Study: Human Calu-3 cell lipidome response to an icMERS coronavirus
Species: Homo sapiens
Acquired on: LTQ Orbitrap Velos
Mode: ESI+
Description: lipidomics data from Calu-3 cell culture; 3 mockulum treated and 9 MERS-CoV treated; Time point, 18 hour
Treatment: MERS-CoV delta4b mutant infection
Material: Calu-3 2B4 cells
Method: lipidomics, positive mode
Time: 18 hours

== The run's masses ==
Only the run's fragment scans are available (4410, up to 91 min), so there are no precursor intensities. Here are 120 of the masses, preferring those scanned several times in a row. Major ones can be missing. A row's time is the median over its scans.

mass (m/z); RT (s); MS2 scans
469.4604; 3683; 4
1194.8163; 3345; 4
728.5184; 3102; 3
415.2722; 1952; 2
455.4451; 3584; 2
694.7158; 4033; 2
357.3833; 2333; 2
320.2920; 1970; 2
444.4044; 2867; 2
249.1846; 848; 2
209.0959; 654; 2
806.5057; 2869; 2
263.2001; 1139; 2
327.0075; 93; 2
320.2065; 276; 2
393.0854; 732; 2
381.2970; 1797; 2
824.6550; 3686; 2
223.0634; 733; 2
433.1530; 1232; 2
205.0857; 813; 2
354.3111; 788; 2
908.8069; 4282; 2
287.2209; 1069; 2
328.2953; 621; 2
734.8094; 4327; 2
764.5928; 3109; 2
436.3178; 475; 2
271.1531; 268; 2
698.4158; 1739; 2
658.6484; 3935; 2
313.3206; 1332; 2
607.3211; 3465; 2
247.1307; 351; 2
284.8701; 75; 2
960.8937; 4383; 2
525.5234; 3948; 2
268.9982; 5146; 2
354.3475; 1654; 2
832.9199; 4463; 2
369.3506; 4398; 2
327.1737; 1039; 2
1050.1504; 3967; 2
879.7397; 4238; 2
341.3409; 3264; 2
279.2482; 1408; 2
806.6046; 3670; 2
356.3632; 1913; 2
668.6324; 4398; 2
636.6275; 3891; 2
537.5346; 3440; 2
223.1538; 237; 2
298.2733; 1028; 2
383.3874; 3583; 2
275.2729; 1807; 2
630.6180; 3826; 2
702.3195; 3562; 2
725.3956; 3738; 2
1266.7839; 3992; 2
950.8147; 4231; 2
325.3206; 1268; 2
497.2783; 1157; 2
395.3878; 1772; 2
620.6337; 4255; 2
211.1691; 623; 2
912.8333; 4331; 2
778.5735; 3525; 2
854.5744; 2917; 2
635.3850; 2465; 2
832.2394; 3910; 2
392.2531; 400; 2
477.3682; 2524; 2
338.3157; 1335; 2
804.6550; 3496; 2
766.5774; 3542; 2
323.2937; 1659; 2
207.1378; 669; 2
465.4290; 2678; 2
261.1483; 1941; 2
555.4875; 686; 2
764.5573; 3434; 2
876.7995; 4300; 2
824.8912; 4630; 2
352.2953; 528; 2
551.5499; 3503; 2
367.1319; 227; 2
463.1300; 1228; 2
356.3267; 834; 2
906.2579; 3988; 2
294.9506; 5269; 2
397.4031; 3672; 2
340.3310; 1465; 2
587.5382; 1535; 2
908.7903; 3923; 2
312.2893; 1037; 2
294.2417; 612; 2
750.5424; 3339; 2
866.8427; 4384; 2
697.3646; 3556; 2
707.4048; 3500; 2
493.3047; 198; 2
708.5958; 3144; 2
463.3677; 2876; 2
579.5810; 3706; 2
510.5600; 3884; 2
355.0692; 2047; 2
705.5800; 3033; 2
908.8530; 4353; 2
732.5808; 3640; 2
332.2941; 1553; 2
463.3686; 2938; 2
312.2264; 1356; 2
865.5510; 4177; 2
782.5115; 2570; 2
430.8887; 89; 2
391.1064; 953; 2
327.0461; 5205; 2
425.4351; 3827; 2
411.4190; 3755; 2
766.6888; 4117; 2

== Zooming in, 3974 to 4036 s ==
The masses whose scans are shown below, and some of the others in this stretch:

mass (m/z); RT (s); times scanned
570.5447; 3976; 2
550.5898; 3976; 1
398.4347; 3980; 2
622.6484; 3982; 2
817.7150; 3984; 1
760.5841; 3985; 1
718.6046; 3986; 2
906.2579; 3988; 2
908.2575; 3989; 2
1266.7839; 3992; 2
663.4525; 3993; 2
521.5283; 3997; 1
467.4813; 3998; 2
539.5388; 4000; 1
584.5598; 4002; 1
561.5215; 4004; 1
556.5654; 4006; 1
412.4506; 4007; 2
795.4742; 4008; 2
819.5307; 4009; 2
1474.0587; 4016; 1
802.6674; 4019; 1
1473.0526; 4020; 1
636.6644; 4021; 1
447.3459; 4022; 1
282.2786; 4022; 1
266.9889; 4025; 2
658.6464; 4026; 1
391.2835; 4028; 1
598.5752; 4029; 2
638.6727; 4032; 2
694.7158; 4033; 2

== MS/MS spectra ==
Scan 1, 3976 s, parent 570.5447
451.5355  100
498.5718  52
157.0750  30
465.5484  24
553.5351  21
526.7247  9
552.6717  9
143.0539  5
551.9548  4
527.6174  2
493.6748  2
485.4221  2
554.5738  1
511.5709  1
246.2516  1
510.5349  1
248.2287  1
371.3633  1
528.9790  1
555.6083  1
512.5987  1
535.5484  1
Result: Likely inorganic or metal-containing ion. Estimated probability 0.65.

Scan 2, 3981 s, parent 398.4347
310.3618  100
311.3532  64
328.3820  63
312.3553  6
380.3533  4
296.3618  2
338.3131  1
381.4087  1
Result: Ion formula C26H56NO+; adduct and structure open. A better scan would help confirm this.

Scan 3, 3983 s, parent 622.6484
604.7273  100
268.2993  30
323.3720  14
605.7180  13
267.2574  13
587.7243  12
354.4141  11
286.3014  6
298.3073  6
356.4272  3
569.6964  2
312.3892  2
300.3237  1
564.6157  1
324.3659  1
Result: Ion formula C41H84NO2+; adduct and structure open. A better scan would help confirm this. Some main peaks are unassigned, so the spectrum may be mixed.

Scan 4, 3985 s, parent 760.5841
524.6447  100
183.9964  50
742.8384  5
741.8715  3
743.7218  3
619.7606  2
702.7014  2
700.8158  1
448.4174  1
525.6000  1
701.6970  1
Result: Ion formula C42H83NO8P+; adduct and structure open. A better scan would help confirm this.

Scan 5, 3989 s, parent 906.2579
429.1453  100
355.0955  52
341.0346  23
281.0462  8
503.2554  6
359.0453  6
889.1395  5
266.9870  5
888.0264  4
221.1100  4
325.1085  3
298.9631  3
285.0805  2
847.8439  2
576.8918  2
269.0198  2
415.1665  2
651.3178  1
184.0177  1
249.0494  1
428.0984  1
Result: Likely siloxane background ion. A better scan would help confirm this. Estimated probability 0.93.

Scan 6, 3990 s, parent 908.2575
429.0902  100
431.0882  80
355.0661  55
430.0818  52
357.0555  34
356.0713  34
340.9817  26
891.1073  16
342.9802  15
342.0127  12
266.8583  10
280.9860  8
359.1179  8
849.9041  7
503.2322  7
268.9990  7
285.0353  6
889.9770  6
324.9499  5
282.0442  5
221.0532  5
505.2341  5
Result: Likely siloxane background ion. A better scan would help confirm this. Estimated probability 0.93.

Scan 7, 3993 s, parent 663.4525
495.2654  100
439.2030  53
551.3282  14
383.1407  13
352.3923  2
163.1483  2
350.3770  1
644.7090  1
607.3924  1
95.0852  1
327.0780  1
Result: [M+H]+ of C42H63O4P; probably Tris(2,4-di-tert-butylphenyl)phosphate, CC(C)(C)c1ccc(OP(=O)(Oc2ccc(C(C)(C)C)cc2C(C)(C)C)Oc2ccc(C(C)(C)C)cc2C(C)(C)C)c(C(C)(C)C)c1 or a near isomer. Estimated probability 0.83. Likely class: Organic phosphoric acids and derivatives.
Possible structures for C42H63O4P [M+H]+ (probability):
- Tris(2,4-di-tert-butylphenyl)phosphate, CC(C)(C)c1ccc(OP(=O)(Oc2ccc(C(C)(C)C)cc2C(C)(C)C)Oc2ccc(C(C)(C)C)cc2C(C)(C)C)c(C(C)(C)C)c1 0.43
- tris(3,5-ditert-butylphenyl) phosphate, CC(C)(C)c1cc(OP(=O)(Oc2cc(C(C)(C)C)cc(C(C)(C)C)c2)Oc2cc(C(C)(C)C)cc(C(C)(C)C)c2)cc(C(C)(C)C)c1 0.03
- something else 0.54
Peak formulas, by exact mass:
- 551.3282: C34H48O4P+
- 495.2654: C30H40O4P+
- 439.2030: C26H32O4P+
- 383.1407: C22H24O4P+

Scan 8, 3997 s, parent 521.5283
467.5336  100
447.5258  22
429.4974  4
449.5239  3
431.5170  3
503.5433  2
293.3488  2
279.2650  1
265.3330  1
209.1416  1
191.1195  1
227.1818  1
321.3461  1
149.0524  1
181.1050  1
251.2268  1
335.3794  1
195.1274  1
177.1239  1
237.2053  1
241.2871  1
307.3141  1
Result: Likely inorganic or metal-containing ion. Estimated probability 0.80.

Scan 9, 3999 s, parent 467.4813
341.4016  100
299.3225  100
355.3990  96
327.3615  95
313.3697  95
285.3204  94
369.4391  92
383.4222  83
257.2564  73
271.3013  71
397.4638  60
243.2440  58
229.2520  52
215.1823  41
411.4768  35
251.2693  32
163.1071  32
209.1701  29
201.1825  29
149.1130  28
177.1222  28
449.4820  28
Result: Best ion formula, uncertain: C31H63O2+. A better scan would help confirm this. Some main peaks are unassigned, so the spectrum may be mixed.

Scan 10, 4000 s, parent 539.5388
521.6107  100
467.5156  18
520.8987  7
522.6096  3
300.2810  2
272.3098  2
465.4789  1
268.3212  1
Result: Best ion formula, uncertain: C35H71O3+. Another ion of the same compound would help confirm this. Some main peaks are unassigned, so the spectrum may be mixed.

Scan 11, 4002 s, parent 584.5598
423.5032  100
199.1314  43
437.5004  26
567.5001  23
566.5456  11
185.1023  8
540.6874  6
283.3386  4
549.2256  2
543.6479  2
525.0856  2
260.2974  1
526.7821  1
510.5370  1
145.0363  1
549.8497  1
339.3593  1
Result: Best ion formula, uncertain: C36H74NO4+.

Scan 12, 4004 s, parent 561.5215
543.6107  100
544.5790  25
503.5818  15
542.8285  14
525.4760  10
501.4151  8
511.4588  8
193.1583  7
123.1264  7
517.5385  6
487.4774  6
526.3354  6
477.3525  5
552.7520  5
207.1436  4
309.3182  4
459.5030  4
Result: Best ion formula, uncertain: C35H70NaO3+. Another ion of the same compound would help confirm this.

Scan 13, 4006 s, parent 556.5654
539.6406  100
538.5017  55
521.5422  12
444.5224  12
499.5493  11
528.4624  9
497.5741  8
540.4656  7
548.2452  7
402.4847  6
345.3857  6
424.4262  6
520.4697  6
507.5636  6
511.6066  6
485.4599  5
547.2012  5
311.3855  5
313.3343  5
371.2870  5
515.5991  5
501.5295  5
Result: Best ion formula, uncertain: C35H74NO3+. Some main peaks are unassigned, so the spectrum may be mixed.

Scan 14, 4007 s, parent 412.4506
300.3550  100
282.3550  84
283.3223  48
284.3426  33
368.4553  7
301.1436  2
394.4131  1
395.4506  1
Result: Ion formula C27H58NO+; adduct and structure open. A better scan would help confirm this. Some main peaks are unassigned, so the spectrum may be mixed.

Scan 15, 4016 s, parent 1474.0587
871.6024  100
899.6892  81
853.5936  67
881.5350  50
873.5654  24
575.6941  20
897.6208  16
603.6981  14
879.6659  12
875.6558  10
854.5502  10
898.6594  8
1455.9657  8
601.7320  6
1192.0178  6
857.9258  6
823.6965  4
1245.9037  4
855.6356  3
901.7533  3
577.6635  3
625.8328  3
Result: Best ion formula, uncertain: C81H152NO17P2+. What was isolated is the M+1 isotope of that ion.

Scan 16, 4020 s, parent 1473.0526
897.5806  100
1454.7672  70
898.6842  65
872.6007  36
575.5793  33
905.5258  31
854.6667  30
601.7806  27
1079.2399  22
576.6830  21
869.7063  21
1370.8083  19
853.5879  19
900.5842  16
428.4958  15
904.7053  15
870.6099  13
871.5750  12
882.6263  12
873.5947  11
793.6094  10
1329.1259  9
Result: Best ion formula, uncertain: C81H152NO17P2+. A better scan would help confirm this. Some main peaks are unassigned, so the spectrum may be mixed.

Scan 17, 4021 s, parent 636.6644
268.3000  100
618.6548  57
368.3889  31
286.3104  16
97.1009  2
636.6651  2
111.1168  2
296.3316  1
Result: [M+H]+ of C42H85NO2; a weak lead is N-[(2S,3R)-3-hydroxyoctadecan-2-yl]tetracosanamide, CCCCCCCCCCCCCCCCCCCCCCCC(=O)NC(C)C(O)CCCCCCCCCCCCCCC or something close to it. Estimated probability 0.53.
Peak formulas, by exact mass:
- 636.6651: precursor
- 618.6548: C42H84NO+ (H2O lost)
- 368.3889: C24H50NO+
- 286.3104: C18H40NO+
- 268.3000: C18H38N+

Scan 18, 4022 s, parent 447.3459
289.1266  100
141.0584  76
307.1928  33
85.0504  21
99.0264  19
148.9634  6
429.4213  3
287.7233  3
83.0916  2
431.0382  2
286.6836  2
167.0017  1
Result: Best ion formula, uncertain: C28H47O4+. A better scan would help confirm this. Some main peaks are unassigned, so the spectrum may be mixed.

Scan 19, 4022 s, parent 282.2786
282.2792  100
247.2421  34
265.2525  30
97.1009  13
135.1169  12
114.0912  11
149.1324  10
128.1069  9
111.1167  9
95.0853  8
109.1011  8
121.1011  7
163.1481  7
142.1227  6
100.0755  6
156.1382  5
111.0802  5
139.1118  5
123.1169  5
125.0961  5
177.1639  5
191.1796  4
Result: Tentatively the lipid FA 18:1 amide (C18H35NO, [M+H]+). Estimated probability 0.61.
Peak formulas, by exact mass:
- 282.2792: precursor
- 265.2525: C18H33O+ (NH3 lost)
- 247.2421: C18H31+ (H2O + NH3 lost)
- 156.1382: C9H18NO+
- 149.1324: C11H17+
- 142.1227: C8H16NO+
- 139.1118: C9H15O+
- 135.1169: C10H15+
- 128.1069: C7H14NO+
- 125.0961: C8H13O+
- 123.1169: C9H15+
- 121.1011: C9H13+
- 114.0912: C6H12NO+
- 111.1167: C8H15+
- 111.0802: C7H11O+
- 109.1011: C8H13+
- 100.0755: C5H10NO+
- 97.1009: C7H13+
- 95.0853: C7H11+

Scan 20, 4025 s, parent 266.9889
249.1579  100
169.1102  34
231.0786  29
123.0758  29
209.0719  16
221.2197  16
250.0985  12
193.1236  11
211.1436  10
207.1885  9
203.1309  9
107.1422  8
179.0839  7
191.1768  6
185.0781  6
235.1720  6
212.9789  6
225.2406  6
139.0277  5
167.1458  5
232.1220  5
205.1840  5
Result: Likely inorganic or metal-containing ion. A better scan would help confirm this. Estimated probability 0.78.

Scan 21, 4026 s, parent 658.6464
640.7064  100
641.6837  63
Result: Ion formula C42H85NNaO2+; adduct and structure open. Another ion of the same compound would help confirm this.

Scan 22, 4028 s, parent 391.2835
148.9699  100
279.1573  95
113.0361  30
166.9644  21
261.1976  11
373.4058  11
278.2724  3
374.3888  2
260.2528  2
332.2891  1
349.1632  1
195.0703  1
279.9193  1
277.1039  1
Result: Best ion formula, uncertain: C24H39O4+. A better scan would help confirm this. Some main peaks are unassigned, so the spectrum may be mixed.

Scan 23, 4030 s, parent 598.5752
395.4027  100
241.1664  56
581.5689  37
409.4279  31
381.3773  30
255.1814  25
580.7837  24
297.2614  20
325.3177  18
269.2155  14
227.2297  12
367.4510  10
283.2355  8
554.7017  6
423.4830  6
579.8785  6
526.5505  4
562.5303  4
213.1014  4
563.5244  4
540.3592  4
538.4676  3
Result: Ion formula C37H76NO4+; adduct and structure open. A better scan would help confirm this.

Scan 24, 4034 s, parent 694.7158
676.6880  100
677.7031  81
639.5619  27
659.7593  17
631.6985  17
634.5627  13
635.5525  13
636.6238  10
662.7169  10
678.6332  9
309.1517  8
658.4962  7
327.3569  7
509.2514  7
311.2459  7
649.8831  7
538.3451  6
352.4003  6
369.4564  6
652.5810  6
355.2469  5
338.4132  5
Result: Likely inorganic or metal-containing ion. Estimated probability 0.65.

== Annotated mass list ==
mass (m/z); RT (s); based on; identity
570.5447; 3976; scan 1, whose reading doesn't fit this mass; unlabelled
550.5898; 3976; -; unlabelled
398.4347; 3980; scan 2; probably C26H56NO+
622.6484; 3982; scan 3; probably C41H84NO2+ (the spectrum may be mixed)
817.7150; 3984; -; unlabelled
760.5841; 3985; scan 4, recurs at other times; probably C42H83NO8P+ (perhaps background, or a peak's tail)
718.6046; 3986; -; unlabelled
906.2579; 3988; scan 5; probably a siloxane background ion
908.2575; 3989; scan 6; probably a siloxane background ion
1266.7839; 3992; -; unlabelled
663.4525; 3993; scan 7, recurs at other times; likely Tris(2,4-di-tert-butylphenyl)phosphate or an isomer, C42H63O4P [M+H]+, usually a lab contaminant (perhaps background, or a peak's tail)
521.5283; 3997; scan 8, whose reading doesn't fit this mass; unlabelled
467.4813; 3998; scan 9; tentatively C31H63O2+ (the spectrum may be mixed)
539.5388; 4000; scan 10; tentatively C35H71O3+ (the spectrum may be mixed)
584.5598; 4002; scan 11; tentatively C36H74NO4+
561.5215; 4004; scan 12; tentatively C35H70NaO3+
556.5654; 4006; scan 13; tentatively C35H74NO3+ (the spectrum may be mixed)
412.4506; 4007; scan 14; probably C27H58NO+ (the spectrum may be mixed)
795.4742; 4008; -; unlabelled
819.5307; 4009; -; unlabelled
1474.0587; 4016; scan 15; perhaps an isotope peak of C81H152NO17P2+
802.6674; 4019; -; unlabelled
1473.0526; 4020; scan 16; tentatively C81H152NO17P2+ (the spectrum may be mixed)
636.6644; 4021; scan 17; tentatively N-[(2S,3R)-3-hydroxyoctadecan-2-yl]tetracosanamide or an isomer, C42H85NO2 [M+H]+
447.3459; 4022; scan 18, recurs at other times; tentatively C28H47O4+ (the spectrum may be mixed) (perhaps background, or a peak's tail)
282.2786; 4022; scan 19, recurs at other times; tentatively FA 18:1 amide, C18H35NO [M+H]+, usually a lab contaminant (perhaps background, or a peak's tail)
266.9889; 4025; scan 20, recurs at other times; probably an inorganic or metal-containing ion (perhaps background, or a peak's tail)
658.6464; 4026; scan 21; probably C42H85NNaO2+
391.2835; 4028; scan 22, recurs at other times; tentatively C24H39O4+ (the spectrum may be mixed) (perhaps background, or a peak's tail)
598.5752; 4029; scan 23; probably C37H76NO4+
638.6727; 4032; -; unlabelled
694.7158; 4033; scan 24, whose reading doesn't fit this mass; unlabelled